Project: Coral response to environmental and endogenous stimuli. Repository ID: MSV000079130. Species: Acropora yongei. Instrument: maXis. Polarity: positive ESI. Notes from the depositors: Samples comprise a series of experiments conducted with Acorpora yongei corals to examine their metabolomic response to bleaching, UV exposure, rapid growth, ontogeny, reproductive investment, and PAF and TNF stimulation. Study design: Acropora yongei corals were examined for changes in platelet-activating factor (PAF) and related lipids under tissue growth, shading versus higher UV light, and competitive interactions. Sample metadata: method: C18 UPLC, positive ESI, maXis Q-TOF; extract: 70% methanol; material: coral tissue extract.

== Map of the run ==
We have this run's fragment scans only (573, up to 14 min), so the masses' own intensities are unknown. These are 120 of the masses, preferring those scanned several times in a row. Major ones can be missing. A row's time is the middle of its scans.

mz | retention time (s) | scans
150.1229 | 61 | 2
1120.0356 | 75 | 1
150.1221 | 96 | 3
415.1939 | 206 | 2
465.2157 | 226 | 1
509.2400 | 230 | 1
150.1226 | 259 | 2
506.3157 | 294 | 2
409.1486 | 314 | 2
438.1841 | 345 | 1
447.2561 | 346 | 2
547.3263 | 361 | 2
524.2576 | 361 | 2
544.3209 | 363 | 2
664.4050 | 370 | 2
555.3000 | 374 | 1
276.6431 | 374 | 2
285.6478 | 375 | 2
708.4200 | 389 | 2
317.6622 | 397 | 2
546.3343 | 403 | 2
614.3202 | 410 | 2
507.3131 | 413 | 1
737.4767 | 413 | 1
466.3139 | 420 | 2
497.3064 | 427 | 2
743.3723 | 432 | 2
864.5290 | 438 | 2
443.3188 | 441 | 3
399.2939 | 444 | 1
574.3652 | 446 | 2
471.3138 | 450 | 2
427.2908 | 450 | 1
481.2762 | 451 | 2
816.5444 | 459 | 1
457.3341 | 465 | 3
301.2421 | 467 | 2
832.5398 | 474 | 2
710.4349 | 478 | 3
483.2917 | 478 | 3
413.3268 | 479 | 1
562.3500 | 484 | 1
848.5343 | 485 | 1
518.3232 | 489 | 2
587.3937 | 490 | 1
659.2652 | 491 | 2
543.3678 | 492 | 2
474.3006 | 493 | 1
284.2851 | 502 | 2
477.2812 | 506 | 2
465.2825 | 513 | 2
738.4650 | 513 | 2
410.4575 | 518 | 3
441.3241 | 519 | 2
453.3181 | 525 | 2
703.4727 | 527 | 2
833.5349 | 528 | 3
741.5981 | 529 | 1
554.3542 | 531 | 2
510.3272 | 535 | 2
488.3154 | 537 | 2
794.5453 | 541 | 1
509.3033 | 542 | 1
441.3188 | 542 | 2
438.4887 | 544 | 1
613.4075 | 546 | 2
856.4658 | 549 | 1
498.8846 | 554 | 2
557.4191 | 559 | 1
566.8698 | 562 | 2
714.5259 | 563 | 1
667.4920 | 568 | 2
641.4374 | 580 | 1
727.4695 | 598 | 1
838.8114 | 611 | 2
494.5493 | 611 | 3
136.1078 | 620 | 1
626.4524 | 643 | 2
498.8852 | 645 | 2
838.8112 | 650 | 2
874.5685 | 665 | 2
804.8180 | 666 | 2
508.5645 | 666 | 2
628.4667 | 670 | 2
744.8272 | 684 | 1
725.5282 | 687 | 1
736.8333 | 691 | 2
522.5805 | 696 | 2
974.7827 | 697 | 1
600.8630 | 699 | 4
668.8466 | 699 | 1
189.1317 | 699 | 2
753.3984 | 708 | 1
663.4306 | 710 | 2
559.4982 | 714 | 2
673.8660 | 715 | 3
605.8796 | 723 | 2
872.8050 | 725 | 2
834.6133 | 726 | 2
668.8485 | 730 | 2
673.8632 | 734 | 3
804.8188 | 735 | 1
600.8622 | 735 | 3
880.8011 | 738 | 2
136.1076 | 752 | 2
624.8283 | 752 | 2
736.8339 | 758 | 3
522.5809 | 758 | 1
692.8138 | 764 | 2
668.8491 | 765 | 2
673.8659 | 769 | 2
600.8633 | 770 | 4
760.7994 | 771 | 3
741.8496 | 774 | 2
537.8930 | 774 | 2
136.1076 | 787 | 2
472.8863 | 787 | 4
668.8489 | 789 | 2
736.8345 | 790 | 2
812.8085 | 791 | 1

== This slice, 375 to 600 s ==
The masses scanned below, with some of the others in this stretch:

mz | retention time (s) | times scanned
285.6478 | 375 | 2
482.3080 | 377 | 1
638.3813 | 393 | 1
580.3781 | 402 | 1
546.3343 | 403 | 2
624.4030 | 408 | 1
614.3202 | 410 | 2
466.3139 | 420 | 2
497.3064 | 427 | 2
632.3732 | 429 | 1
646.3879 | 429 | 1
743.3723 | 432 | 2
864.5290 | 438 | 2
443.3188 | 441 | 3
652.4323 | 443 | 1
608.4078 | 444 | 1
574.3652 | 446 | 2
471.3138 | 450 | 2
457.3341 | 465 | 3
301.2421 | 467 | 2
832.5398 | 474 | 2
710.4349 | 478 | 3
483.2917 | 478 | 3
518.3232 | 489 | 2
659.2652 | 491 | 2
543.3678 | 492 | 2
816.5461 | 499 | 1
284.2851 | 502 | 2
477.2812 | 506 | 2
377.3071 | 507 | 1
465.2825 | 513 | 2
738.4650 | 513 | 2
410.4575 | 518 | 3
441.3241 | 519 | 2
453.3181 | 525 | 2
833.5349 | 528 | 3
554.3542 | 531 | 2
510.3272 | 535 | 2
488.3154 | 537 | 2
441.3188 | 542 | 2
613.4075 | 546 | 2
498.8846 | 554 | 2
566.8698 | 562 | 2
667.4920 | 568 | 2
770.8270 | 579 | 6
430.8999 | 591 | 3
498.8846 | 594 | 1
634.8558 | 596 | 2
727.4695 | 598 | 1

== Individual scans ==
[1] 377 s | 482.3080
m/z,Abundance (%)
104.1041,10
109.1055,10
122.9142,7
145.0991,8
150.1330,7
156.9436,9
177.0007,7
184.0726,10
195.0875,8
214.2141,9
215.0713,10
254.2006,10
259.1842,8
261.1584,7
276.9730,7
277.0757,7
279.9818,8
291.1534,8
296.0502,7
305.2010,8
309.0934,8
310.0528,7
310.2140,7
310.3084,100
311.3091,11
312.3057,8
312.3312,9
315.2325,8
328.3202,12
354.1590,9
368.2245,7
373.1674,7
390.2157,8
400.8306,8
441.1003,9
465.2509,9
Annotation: Ion formula probably C26H44NO7+. This spectrum alone may not be enough to confirm it.
Peak formulas, by exact mass:
  195.0875 C7H15O6+
  214.2141 C13H28NO+
  215.0713 C13H11O3+
  310.3084 C20H40NO+ loss of C6H4O6
  315.2325 C21H31O2+ loss of C5H13NO5
  368.2245 C23H30NO3+

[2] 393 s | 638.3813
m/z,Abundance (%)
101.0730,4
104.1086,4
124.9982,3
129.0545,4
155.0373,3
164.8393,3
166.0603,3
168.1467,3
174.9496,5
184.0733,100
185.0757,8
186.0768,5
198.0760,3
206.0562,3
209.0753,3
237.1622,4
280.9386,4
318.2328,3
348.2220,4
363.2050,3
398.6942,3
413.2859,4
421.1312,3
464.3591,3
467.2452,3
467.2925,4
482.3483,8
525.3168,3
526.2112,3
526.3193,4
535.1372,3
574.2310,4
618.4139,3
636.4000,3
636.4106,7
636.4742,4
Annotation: Probably PC 26:6, C34H56NO8P, as [M+H]+.
Peak formulas, by exact mass:
  184.0733 C5H15NO4P+

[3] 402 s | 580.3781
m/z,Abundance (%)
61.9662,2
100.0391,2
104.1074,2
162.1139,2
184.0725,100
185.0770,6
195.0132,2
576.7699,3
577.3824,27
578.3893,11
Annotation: Ion formula probably C32H55NO6P+. This scan alone may not settle the call.
Peak formulas, by exact mass:
  184.0725 C5H15NO4P+

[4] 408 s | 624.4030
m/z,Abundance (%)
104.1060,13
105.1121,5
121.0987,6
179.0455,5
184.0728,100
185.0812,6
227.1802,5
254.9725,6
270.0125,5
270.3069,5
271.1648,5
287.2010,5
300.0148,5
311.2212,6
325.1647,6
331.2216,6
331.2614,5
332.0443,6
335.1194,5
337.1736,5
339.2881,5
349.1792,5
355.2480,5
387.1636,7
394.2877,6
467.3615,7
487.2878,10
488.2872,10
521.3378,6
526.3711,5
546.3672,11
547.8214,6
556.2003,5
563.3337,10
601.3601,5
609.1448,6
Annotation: Tentatively the lipid LPC 26:6 (C34H58NO7P, [M+H]+).
Peak formulas, by exact mass:
  104.1060 C5H14NO+
  179.0455 C6H12O4P+
  184.0728 C5H15NO4P+
  185.0812 C9H13O4+
  227.1802 C17H23+
  271.1648 C11H28O5P+
  287.2010 C19H27O2+
  311.2212 C18H31O4+
  331.2614 C22H35O2+
  339.2881 C21H39O3+
  349.1792 C16H30O6P+
  467.3615 C28H52O3P+ loss of C6H7NO4
  521.3378 C30H50O5P+ loss of C4H9NO2
  546.3672 C32H53NO4P+ loss of C2H6O3

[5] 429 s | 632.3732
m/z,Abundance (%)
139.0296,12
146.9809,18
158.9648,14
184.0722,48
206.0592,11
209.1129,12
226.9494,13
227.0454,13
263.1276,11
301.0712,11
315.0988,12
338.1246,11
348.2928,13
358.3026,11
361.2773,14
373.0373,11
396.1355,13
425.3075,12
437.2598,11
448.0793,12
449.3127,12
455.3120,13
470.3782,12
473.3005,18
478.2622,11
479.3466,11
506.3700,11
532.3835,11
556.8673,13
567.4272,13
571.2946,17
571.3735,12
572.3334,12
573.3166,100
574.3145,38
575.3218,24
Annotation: Ion formula probably C33H56NNaO7P+. This ion alone may not settle the call.
Peak formulas, by exact mass:
  146.9809 C2H5NaO4P+
  209.1129 C10H18NaO3+
  361.2773 C23H37O3+
  532.3835 C30H56NNaO3P+ loss of C3O4

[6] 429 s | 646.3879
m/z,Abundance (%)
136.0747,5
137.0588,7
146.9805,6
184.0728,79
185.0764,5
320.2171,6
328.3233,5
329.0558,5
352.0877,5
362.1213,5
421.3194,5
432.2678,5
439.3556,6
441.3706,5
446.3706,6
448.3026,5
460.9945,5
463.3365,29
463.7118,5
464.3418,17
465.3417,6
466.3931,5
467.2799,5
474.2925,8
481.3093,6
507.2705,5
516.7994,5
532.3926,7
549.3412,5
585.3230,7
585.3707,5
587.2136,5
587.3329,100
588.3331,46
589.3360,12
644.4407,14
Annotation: Tentatively the lipid LPC 26:6 (C34H58NO7P, [M+Na]+). This ion alone may not settle the call.
Peak formulas, by exact mass:
  146.9805 C2H5NaO4P+
  328.3233 C20H42NO2+

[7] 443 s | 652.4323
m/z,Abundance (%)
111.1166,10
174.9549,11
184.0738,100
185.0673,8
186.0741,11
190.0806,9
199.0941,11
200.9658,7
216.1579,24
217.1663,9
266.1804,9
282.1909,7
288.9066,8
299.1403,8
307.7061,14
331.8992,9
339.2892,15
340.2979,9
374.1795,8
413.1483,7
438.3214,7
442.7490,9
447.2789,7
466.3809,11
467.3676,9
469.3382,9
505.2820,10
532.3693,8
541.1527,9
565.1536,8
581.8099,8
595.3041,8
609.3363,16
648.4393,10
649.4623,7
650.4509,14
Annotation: Tentatively the lipid PC 28:4 (C36H64NO8P, [M+H-H2O]+).
Peak formulas, by exact mass:
  111.1166 C8H15+
  186.0741 C8H12NO4+
  199.0941 C10H15O4+
  216.1579 C11H22NO3+
  339.2892 C21H39O3+
  340.2979 C24H38N+

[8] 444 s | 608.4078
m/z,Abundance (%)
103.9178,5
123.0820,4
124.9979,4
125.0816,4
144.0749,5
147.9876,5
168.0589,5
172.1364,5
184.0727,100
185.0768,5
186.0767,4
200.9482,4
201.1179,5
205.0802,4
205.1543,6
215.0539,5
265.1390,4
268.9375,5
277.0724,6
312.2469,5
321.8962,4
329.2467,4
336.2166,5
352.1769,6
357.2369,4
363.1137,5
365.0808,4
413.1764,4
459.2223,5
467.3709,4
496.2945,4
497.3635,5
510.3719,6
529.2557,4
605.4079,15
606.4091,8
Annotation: Ion formula probably C34H59NO6P+.
Peak formulas, by exact mass:
  123.0820 C8H11O+
  124.9979 C2H6O4P+
  184.0727 C5H15NO4P+
  329.2467 C22H33O2+
  510.3719 C29H53NO4P+ loss of C5H6O2

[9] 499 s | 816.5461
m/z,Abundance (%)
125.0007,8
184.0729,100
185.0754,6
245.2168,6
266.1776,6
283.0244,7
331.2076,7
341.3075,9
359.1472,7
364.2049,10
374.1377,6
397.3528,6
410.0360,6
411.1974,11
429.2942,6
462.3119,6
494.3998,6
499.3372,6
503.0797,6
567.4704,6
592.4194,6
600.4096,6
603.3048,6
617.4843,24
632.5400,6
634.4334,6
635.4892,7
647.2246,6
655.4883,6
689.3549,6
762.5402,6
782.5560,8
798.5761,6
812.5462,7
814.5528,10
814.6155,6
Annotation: Ion formula probably C45H80NNaO8P+. This ion alone may not settle the call.
Peak formulas, by exact mass:
  600.4096 C34H60NNaO4P+
  603.3048 C31H49NaO8P+

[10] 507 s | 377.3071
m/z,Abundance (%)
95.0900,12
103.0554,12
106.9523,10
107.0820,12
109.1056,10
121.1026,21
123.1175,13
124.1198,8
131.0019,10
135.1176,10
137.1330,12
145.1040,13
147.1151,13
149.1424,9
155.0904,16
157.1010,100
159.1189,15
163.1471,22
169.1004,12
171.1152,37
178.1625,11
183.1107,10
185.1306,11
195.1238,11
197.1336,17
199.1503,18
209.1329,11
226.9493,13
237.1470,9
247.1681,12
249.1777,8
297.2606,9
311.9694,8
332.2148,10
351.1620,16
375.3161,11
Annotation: Ion formula probably C24H41O3+. This scan alone may not settle the call.
Peak formulas, by exact mass:
  103.0554 C8H7+
  121.1026 C9H13+
  123.1175 C9H15+
  135.1176 C10H15+
  137.1330 C10H17+
  147.1151 C11H15+
  157.1010 C12H13+
  163.1471 C12H19+
  169.1004 C13H13+
  171.1152 C13H15+
  185.1306 C14H17+
  197.1336 C15H17+
  199.1503 C15H19+
  237.1470 C14H21O3+ loss of C10H20
  247.1681 C16H23O2+ loss of C8H18O
  297.2606 C22H33+

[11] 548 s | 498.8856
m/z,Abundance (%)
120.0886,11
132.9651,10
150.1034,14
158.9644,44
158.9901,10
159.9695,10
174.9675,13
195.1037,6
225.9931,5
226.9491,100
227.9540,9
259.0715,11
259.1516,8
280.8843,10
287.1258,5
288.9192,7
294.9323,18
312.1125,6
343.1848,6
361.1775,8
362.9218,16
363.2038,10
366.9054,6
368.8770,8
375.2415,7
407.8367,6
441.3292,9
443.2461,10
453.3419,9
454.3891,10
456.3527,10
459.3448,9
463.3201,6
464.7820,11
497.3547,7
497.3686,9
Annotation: Reads as inorganic or metal-containing ion. This scan alone may not settle the call.

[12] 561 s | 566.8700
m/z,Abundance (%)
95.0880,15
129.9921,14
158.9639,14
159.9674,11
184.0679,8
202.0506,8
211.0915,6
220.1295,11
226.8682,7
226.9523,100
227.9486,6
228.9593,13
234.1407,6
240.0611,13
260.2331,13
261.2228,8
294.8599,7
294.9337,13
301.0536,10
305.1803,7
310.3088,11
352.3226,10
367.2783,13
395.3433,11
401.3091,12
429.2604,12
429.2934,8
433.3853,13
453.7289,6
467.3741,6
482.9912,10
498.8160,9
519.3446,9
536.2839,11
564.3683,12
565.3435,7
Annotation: Reads as inorganic or metal-containing ion. This scan alone may not settle the call.

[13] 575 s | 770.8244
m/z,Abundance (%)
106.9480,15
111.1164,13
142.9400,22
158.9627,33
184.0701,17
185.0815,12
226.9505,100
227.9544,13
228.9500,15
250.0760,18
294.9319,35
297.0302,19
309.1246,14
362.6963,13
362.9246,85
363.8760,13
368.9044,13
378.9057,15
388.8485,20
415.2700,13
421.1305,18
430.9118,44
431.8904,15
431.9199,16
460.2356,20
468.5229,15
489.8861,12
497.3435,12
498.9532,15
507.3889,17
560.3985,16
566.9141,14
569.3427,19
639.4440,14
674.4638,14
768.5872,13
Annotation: Reads as salt cluster ion (C8H13O23S2Na10+). This scan alone may not settle the call.

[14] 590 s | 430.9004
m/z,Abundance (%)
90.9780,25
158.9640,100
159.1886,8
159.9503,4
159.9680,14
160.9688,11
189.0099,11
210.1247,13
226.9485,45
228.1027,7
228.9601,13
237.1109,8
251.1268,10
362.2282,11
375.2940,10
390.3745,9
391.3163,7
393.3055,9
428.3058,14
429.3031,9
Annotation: Reads as inorganic or metal-containing ion.

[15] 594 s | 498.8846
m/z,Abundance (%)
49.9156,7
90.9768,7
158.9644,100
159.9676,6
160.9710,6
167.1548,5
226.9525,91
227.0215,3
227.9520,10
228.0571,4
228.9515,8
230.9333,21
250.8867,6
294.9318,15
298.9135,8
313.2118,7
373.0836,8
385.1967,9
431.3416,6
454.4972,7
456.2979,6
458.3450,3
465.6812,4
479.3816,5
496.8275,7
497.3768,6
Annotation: Reads as inorganic or metal-containing ion.

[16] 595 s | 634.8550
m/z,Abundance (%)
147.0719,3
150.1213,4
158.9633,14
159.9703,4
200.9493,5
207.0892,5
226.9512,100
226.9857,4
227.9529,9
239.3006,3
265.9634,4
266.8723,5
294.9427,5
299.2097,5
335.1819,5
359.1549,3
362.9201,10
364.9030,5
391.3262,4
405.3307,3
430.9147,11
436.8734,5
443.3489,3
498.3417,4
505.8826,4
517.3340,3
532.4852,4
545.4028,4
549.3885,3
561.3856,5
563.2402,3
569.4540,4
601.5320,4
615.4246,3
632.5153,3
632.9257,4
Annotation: Reads as inorganic or metal-containing ion. This scan alone may not settle the call.

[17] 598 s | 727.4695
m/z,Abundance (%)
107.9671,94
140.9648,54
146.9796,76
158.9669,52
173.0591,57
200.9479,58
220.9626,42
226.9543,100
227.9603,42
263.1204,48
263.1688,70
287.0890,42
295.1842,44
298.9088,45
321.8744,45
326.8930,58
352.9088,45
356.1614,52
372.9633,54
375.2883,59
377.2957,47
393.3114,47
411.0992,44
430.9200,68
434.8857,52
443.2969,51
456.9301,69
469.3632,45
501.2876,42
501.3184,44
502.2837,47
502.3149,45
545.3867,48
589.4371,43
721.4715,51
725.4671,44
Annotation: Ion formula probably C41H69NaO7P+. This ion alone may not settle the call.

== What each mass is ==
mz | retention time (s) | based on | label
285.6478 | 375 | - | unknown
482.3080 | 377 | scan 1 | tentatively C26H44NO7+
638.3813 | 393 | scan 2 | likely PC 26:6, C34H56NO8P [M+H]+
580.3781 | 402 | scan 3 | tentatively C32H55NO6P+
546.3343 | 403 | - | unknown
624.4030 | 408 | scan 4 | tentatively LPC 26:6, C34H58NO7P [M+H]+
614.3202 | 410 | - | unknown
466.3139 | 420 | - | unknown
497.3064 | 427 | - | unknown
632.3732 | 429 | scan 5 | tentatively C33H56NNaO7P+
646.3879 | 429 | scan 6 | tentatively LPC 26:6, C34H58NO7P [M+Na]+
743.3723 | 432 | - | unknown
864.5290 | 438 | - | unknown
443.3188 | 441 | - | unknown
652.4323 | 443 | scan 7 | tentatively PC 28:4, C36H64NO8P [M+H-H2O]+
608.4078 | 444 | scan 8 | tentatively C34H59NO6P+
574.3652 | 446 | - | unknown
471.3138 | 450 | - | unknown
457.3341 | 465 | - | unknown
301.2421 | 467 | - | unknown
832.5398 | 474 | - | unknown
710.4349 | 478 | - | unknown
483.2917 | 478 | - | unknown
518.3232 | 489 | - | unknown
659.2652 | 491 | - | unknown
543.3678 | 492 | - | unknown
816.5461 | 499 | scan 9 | tentatively C45H80NNaO8P+
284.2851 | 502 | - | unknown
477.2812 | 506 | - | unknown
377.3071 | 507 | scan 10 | tentatively C24H41O3+
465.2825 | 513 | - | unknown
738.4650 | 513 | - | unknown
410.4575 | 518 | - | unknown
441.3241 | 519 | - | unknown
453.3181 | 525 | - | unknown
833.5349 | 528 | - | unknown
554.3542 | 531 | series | probably a PEG-type polymer or detergent, in a series 44.026 Da apart in neutral mass
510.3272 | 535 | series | probably a PEG-type polymer or detergent, in a series 44.026 Da apart in neutral mass
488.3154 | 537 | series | probably a PEG-type polymer or detergent, in a series 44.026 Da apart in neutral mass
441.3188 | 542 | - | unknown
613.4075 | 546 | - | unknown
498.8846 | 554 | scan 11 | probably an inorganic or metal-containing ion
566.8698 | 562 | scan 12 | probably an inorganic or metal-containing ion
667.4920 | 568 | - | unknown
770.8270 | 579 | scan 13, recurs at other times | probably a salt cluster ion (perhaps background, or a peak's tail)
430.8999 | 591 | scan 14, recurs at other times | probably an inorganic or metal-containing ion (perhaps background, or a peak's tail)
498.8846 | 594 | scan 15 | probably an inorganic or metal-containing ion
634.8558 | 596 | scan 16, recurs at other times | probably an inorganic or metal-containing ion (perhaps background, or a peak's tail)
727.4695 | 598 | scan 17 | tentatively C41H69NaO7P+